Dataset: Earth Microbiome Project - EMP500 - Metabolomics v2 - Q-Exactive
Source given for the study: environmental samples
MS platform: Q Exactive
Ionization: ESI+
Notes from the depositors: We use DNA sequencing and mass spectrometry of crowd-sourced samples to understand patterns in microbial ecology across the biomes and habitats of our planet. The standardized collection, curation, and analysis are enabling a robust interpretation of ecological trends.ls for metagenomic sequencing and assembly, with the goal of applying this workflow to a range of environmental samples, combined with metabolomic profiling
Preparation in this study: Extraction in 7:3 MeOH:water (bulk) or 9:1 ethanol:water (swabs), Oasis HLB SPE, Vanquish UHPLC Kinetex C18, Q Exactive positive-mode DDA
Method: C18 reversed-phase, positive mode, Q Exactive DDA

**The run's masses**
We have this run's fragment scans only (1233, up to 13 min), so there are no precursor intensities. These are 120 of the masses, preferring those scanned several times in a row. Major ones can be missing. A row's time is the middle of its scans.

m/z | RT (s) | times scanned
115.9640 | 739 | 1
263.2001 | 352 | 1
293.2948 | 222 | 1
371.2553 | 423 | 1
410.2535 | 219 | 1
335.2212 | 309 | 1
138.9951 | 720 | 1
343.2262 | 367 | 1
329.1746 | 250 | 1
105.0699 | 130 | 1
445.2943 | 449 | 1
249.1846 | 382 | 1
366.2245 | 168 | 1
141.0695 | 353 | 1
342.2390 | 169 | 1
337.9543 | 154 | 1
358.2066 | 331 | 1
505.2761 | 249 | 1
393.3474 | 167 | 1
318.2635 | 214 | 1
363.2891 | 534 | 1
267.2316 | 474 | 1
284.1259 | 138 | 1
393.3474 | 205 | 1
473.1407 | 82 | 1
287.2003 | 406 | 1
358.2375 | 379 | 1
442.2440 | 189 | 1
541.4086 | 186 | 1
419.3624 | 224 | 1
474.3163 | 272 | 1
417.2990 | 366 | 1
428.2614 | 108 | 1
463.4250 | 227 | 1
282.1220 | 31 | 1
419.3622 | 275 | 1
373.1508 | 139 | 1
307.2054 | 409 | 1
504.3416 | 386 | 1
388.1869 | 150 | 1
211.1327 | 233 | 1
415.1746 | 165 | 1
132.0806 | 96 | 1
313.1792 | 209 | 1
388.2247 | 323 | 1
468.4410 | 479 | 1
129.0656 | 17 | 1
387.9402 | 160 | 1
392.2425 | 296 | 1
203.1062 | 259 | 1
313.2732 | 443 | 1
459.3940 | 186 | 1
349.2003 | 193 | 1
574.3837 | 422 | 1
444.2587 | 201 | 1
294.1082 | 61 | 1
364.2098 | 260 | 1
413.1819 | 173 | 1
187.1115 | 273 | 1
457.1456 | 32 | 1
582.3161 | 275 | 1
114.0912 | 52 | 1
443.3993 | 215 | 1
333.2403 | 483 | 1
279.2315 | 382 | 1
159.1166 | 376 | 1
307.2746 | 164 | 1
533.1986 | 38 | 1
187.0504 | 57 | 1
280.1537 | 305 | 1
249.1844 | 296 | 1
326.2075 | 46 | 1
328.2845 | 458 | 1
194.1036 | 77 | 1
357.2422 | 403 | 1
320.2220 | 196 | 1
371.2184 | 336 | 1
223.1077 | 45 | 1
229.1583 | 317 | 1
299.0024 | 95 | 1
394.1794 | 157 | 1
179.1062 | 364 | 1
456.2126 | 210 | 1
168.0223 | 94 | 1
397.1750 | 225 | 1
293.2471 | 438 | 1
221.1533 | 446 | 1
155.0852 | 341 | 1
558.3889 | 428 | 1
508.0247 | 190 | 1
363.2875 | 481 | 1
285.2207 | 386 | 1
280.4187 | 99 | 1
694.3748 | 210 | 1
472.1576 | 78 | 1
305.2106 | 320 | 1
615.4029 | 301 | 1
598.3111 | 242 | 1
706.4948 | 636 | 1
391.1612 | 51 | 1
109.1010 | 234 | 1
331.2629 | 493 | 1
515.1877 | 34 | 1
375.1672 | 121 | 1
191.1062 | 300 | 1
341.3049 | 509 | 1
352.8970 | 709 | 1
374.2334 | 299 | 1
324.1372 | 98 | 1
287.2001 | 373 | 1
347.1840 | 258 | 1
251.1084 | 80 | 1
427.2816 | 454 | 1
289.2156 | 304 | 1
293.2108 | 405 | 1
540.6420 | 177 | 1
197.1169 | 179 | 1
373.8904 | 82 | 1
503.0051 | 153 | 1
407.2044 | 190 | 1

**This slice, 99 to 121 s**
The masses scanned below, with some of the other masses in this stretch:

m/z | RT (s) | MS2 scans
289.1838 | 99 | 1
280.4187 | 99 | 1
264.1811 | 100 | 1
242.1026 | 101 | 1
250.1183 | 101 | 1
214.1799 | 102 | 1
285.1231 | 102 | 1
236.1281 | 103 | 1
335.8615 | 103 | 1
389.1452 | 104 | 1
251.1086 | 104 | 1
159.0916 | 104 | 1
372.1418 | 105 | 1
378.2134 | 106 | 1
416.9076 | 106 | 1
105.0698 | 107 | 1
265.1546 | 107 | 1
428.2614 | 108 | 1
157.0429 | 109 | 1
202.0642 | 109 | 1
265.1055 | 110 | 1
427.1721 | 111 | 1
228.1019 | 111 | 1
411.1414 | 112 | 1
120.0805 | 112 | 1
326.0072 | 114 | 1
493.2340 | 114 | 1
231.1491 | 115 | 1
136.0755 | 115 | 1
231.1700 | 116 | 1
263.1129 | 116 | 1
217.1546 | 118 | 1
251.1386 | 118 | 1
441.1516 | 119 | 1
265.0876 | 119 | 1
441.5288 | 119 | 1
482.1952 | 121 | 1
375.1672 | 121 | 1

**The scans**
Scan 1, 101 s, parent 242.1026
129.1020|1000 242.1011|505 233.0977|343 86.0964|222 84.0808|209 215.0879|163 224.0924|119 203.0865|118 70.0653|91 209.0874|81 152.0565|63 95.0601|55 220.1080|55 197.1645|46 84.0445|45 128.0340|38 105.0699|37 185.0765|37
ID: Losses from the precursor: H2O to 224.0924. Small ions: 95.0601 C5H7N2+, 86.0964 C5H12N+, 84.0808 C5H10N+, 70.0653 C4H8N+.

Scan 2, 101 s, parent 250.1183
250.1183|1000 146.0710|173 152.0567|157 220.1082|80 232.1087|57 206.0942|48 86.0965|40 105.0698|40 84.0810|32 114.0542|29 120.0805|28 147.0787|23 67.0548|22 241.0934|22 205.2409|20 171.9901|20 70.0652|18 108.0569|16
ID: Ion formula probably C12H16N3O3+. Confidence 0.75.
Assigned peaks:
  250.1183: C12H16N3O3+ precursor
  220.1082: C11H14N3O2+
  147.0787: C8H9N3+•
  146.0710: C8H8N3+
  120.0805: C8H10N+
  114.0542: C5H8NO2+
  105.0698: C8H9+
  86.0965: C5H12N+
  84.0810: C5H10N+
  70.0652: C4H8N+
  67.0548: C5H7+

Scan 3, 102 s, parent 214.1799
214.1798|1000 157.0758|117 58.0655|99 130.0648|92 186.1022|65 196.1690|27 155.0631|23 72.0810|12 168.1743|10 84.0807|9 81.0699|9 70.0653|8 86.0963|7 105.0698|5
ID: Ion formula probably C12H24NO2+.

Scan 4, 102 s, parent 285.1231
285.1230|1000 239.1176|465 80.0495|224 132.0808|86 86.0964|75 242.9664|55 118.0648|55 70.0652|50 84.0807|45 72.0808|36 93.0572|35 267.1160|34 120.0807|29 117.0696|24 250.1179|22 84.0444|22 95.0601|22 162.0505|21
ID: Likely formula C16H17N2O3 ([M]+, ion C16H17N2O3+). Confidence 0.83.
Assigned peaks:
  285.1230: C16H17N2O3+ precursor
  239.1176: C15H15N2O+
  132.0808: C9H10N+
  120.0807: C8H10N+
  118.0648: C8H8N+
  117.0696: C9H9+
  95.0601: C5H7N2+
  84.0807: C5H10N+
  84.0444: C4H6NO+
  80.0495: C5H6N+
  72.0808: C4H10N+
  70.0652: C4H8N+
Possible structures for C16H17N2O3 [M]+ (probability):
  O=C(C[n+]1ccccc1)NC(Cc1ccccc1)C(=O)O (in silico), p=0.25
  other, p=0.75

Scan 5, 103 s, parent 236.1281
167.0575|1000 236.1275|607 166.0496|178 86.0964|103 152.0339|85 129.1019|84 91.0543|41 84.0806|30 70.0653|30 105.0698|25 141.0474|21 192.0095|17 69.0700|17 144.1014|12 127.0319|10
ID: The ion is C13H18NO3+. Confidence 0.92.
Assigned peaks:
  236.1275: C13H18NO3+ precursor
  167.0575: C8H9NO3+•
  166.0496: C8H8NO3+
  152.0339: C7H6NO3+
  91.0543: C7H7+
  86.0964: C5H12N+

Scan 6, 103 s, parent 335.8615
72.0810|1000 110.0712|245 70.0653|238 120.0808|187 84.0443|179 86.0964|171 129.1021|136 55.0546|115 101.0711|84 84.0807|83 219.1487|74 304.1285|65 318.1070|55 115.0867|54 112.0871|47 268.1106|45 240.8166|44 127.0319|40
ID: Small ions: 129.1021 C6H13N2O+, 120.0808 C8H10N+, 115.0867 C5H11N2O+, 110.0712 C5H8N3+, 101.0711 C4H9N2O+, 86.0964 C5H12N+, 84.0807 C5H10N+, 84.0443 C4H6NO+, 72.0810 C4H10N+, 70.0653 C4H8N+, 55.0546 C4H7+.

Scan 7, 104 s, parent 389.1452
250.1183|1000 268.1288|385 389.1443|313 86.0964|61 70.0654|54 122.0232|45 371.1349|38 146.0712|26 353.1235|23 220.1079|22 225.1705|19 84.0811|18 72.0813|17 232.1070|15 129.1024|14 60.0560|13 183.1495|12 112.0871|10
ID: Ion formula probably C18H21N4O6+. Confidence 0.62.
Assigned peaks:
  389.1443: C18H21N4O6+ precursor
  268.1288: C12H18N3O4+
  250.1183: C12H16N3O3+
  122.0232: C6H4NO2+
  86.0964: C5H12N+
  70.0654: C4H8N+

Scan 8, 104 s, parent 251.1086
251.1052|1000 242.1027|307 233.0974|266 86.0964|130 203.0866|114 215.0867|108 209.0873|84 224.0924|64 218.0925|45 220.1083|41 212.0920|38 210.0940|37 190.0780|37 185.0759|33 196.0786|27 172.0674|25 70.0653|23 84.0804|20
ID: Losses from the precursor: H2O to 233.0974, 2 H2O to 215.0867.

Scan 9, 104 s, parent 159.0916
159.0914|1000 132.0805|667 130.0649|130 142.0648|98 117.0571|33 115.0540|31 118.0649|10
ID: Likely formula C10H10N2 ([M+H]+, ion C10H11N2+). Confidence 0.81.
Assigned peaks:
  159.0914: C10H11N2+ precursor
  142.0648: C10H8N+
  132.0805: C9H10N+
  130.0649: C9H8N+
  115.0540: C9H7+
Possible structures for C10H10N2 [M+H]+ (probability):
  1,2,3,4-tetrahydropyrrolo[2,3-b]indole, c1ccc2c3c([nH]c2c1)NCC3, p=0.15
  other, p=0.85

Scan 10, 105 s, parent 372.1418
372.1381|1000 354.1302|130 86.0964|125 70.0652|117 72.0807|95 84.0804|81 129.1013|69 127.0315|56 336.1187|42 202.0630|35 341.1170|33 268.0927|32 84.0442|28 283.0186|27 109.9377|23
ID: Tentative formulas, best first: C13H27NO9P+, score 0.30; C18H23NNaO6+, score 0.15. Losses from the precursor: H2O to 354.1302. Small ions: 86.0964 C5H12N+, 84.0804 C5H10N+, 84.0442 C4H6NO+, 72.0807 C4H10N+, 70.0652 C4H8N+.

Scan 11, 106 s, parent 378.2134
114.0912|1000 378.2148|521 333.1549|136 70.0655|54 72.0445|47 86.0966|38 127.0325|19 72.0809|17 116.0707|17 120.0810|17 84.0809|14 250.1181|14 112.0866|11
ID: Ion formula probably C18H28N5O4+. Confidence 0.55.
Assigned peaks:
  378.2148: C18H28N5O4+ precursor
  333.1549: C16H21N4O4+
  114.0912: C6H12NO+
  72.0445: C3H6NO+
  70.0655: C4H8N+

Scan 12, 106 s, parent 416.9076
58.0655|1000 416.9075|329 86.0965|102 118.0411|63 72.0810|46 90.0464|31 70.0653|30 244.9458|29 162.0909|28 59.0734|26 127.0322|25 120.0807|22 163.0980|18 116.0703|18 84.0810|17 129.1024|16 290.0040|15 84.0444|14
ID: Small ions: 86.0965 C5H12N+, 58.0655 C3H8N+.

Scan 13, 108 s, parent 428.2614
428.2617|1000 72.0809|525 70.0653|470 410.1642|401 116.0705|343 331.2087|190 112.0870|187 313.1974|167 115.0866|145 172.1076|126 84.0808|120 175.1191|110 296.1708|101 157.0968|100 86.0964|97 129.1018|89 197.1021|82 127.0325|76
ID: Likely formula C18H33N7O5 ([M+H]+, ion C18H34N7O5+). Confidence 0.80.
Assigned peaks:
  428.2617: C18H34N7O5+ precursor
  331.2087: C13H27N6O4+
  313.1974: C13H25N6O3+
  296.1708: C13H22N5O3+
  175.1191: C6H15N4O2+
  172.1076: C7H14N3O2+
  157.0968: C7H13N2O2+
  129.1018: C6H13N2O+
  116.0705: C5H10NO2+
  115.0866: C5H11N2O+
  112.0870: C5H10N3+
  86.0964: C5H12N+
  84.0808: C5H10N+
  72.0809: C4H10N+
  70.0653: C4H8N+
Possible structures for C18H33N7O5 [M+H]+ (probability):
  CC(C)C(N)C(=O)NCC(=O)NC(CCCNC(=N)N)C(=O)N1CCCC1C(=O)O (in silico), p=0.10
  other, p=0.90

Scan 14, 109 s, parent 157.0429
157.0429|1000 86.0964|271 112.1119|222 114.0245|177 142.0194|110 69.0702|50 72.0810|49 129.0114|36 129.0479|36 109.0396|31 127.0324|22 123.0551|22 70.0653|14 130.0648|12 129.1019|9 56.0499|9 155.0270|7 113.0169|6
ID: Ion formula probably C6H9N2OS+.

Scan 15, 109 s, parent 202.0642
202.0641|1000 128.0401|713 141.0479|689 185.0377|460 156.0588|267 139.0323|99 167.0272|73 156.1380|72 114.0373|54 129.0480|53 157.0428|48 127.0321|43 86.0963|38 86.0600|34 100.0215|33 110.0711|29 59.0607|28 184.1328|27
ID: The ion is C7H12N3O2S+. Confidence 1.00.
Assigned peaks:
  202.0641: C7H12N3O2S+ precursor
  185.0377: C7H9N2O2S+
  167.0272: C7H7N2OS+
  157.0428: C6H9N2OS+
  156.0588: C6H10N3S+
  141.0479: C6H9N2S+
  139.0323: C6H7N2S+
  129.0480: C5H9N2S+
  127.0321: C5H7N2S+
  114.0373: C5H8NS+
  110.0711: C5H8N3+
  100.0215: C4H6NS+
  86.0963: C5H12N+
  86.0600: C4H8NO+

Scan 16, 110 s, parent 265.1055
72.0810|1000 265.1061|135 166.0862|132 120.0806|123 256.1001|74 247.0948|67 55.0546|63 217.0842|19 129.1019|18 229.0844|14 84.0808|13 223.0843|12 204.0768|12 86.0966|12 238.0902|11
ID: Tentative formulas, best first: C13H14N4NaO+, score 0.11. Small ions: 120.0806 C8H10N+, 72.0810 C4H10N+, 55.0546 C4H7+.

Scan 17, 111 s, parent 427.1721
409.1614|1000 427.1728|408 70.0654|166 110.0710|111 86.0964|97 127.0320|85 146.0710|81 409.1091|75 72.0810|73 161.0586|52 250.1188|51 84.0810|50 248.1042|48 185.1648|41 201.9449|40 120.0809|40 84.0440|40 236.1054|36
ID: Tentative formulas, best first: C20H23N6O5+, score 0.38. Losses from the precursor: H2O to 409.1614. Small ions: 146.0710 C8H8N3+, 110.0710 C5H8N3+, 86.0964 C5H12N+, 72.0810 C4H10N+, 70.0654 C4H8N+.

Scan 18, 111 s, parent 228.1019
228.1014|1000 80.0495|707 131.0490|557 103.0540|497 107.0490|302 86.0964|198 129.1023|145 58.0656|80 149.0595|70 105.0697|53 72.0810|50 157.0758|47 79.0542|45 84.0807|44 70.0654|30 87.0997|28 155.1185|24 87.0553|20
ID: Likely formula C14H14NO2 ([M]+, ion C14H14NO2+). Confidence 0.95.
Assigned peaks:
  228.1014: C14H14NO2+ precursor
  149.0595: C9H9O2+
  131.0490: C9H7O+
  107.0490: C7H7O+
  105.0697: C8H9+
  103.0540: C8H7+
  80.0495: C5H6N+
  79.0542: C6H7+
  70.0654: C4H8N+
  58.0656: C3H8N+
Possible structures for C14H14NO2 [M]+ (probability):
  O=C(O)C(Cc1ccccc1)[n+]1ccccc1 (in silico), p=0.22
  other, p=0.78

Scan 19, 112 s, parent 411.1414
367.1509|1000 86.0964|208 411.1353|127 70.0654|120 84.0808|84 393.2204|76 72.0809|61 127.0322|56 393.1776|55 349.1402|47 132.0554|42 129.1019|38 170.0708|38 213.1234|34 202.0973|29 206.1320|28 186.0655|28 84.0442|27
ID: Losses from the precursor: CO2 to 367.1509. Small ions: 86.0964 C5H12N+, 84.0808 C5H10N+, 72.0809 C4H10N+, 70.0654 C4H8N+.

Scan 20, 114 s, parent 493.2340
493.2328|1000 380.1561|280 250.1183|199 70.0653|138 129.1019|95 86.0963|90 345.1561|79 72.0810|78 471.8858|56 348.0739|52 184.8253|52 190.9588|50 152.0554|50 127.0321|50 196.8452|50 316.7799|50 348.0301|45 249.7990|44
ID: Small ions: 129.1019 C6H13N2O+, 86.0963 C5H12N+, 72.0810 C4H10N+, 70.0653 C4H8N+.

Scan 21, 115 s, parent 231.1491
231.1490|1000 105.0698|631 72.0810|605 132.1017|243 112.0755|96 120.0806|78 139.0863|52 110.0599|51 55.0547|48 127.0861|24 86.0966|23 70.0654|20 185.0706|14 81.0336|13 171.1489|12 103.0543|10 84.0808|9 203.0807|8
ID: Small ions: 139.0863 C7H11N2O+, 120.0806 C8H10N+, 112.0755 C6H10NO+, 110.0599 C6H8NO+, 105.0698 C8H9+, 72.0810 C4H10N+, 55.0547 C4H7+.

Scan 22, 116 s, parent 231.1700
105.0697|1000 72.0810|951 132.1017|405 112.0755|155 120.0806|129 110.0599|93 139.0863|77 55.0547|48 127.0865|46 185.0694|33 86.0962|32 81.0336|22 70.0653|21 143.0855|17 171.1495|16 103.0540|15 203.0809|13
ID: Likely formula C11H22N2O3 ([M+H]+, ion C11H23N2O3+). Confidence 0.80. Class: Carboxylic acids and derivatives. This scan alone may not settle the call.
Assigned peaks:
  132.1017: C6H14NO2+
  127.0865: C6H11N2O+
  120.0806: C8H10N+
  112.0755: C6H10NO+
  110.0599: C6H8NO+
  105.0697: C8H9+
  72.0810: C4H10N+
  55.0547: C4H7+

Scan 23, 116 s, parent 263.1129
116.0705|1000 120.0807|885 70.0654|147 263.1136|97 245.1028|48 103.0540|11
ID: Tentative formulas, best first: C12H15N4O3+, score 0.64. If right, neutral C12H14N4O3, [M+H]+. Assuming C12H15N4O3+: fragment formulas: 245.1028 C12H13N4O2+, 120.0807 C8H10N+, 116.0705 C5H10NO2+, 70.0654 C4H8N+.

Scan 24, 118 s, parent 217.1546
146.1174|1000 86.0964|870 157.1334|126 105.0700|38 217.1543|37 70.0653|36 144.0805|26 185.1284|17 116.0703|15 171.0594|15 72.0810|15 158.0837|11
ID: Likely formula C10H20N2O3 ([M+H]+, ion C10H21N2O3+). Confidence 0.99. Class: Carboxylic acids and derivatives.
Assigned peaks:
  217.1543: C10H21N2O3+ precursor
  157.1334: C8H17N2O+
  146.1174: C7H16NO2+
  86.0964: C5H12N+

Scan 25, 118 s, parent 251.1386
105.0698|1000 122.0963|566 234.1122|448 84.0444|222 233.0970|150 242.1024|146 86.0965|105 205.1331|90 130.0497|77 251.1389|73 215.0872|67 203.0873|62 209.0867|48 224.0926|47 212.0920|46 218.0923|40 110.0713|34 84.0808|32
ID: Likely formula C13H18N2O3 ([M+H]+, ion C13H19N2O3+). Confidence 0.95.
Assigned peaks:
  251.1389: C13H19N2O3+ precursor
  234.1122: C13H16NO3+
  205.1331: C12H17N2O+
  130.0497: C5H8NO3+
  122.0963: C8H12N+
  105.0698: C8H9+
  86.0965: C5H12N+
  84.0444: C4H6NO+
Possible structures for C13H18N2O3 [M+H]+ (probability):
  2-amino-5-oxo-5-(2-phenylethylamino)pentanoic acid, NC(CCC(=O)NCCc1ccccc1)C(=O)O (in silico), p=0.23
  other, p=0.77

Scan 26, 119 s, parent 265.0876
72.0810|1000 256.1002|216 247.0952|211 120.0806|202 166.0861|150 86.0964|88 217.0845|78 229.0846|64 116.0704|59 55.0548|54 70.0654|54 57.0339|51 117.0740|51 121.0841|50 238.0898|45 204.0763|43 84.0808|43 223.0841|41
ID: Small ions: 57.0339 C3H5O+.

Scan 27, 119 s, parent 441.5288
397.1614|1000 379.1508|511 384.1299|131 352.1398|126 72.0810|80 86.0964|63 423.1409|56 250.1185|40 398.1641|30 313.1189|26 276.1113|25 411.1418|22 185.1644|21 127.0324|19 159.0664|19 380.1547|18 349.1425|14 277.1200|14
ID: Small ions: 86.0964 C5H12N+, 72.0810 C4H10N+.

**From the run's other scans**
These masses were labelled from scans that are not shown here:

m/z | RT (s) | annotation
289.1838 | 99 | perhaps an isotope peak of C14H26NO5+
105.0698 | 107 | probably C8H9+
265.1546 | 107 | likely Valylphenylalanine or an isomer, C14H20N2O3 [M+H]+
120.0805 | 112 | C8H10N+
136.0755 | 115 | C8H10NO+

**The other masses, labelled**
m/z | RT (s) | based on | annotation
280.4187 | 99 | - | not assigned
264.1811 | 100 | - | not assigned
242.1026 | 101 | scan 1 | not assigned
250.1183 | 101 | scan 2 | tentatively C12H16N3O3+
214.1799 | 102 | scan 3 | tentatively C12H24NO2+
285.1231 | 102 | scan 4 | probably C16H17N2O3 [M]+
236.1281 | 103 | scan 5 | C13H18NO3+
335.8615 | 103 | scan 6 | not assigned
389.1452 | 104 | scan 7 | tentatively C18H21N4O6+
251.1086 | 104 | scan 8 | not assigned
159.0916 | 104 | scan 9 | probably C10H10N2 [M+H]+
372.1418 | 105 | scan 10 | not assigned
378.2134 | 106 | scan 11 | tentatively C18H28N5O4+
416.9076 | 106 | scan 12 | not assigned
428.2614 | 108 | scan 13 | probably C18H33N7O5 [M+H]+
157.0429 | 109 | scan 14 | tentatively C6H9N2OS+
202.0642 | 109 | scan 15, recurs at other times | C7H12N3O2S+ (perhaps background, or a peak's tail)
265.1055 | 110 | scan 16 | not assigned
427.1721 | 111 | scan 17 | not assigned
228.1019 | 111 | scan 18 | probably C14H14NO2 [M]+
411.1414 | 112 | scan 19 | not assigned
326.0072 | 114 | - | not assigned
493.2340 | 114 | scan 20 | not assigned
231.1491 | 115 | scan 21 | not assigned
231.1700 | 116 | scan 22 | probably C11H22N2O3 [M+H]+
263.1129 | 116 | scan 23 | not assigned
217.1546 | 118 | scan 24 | probably C10H20N2O3 [M+H]+
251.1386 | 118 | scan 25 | probably C13H18N2O3 [M+H]+
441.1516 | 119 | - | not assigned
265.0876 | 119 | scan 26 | not assigned
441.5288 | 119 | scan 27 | not assigned
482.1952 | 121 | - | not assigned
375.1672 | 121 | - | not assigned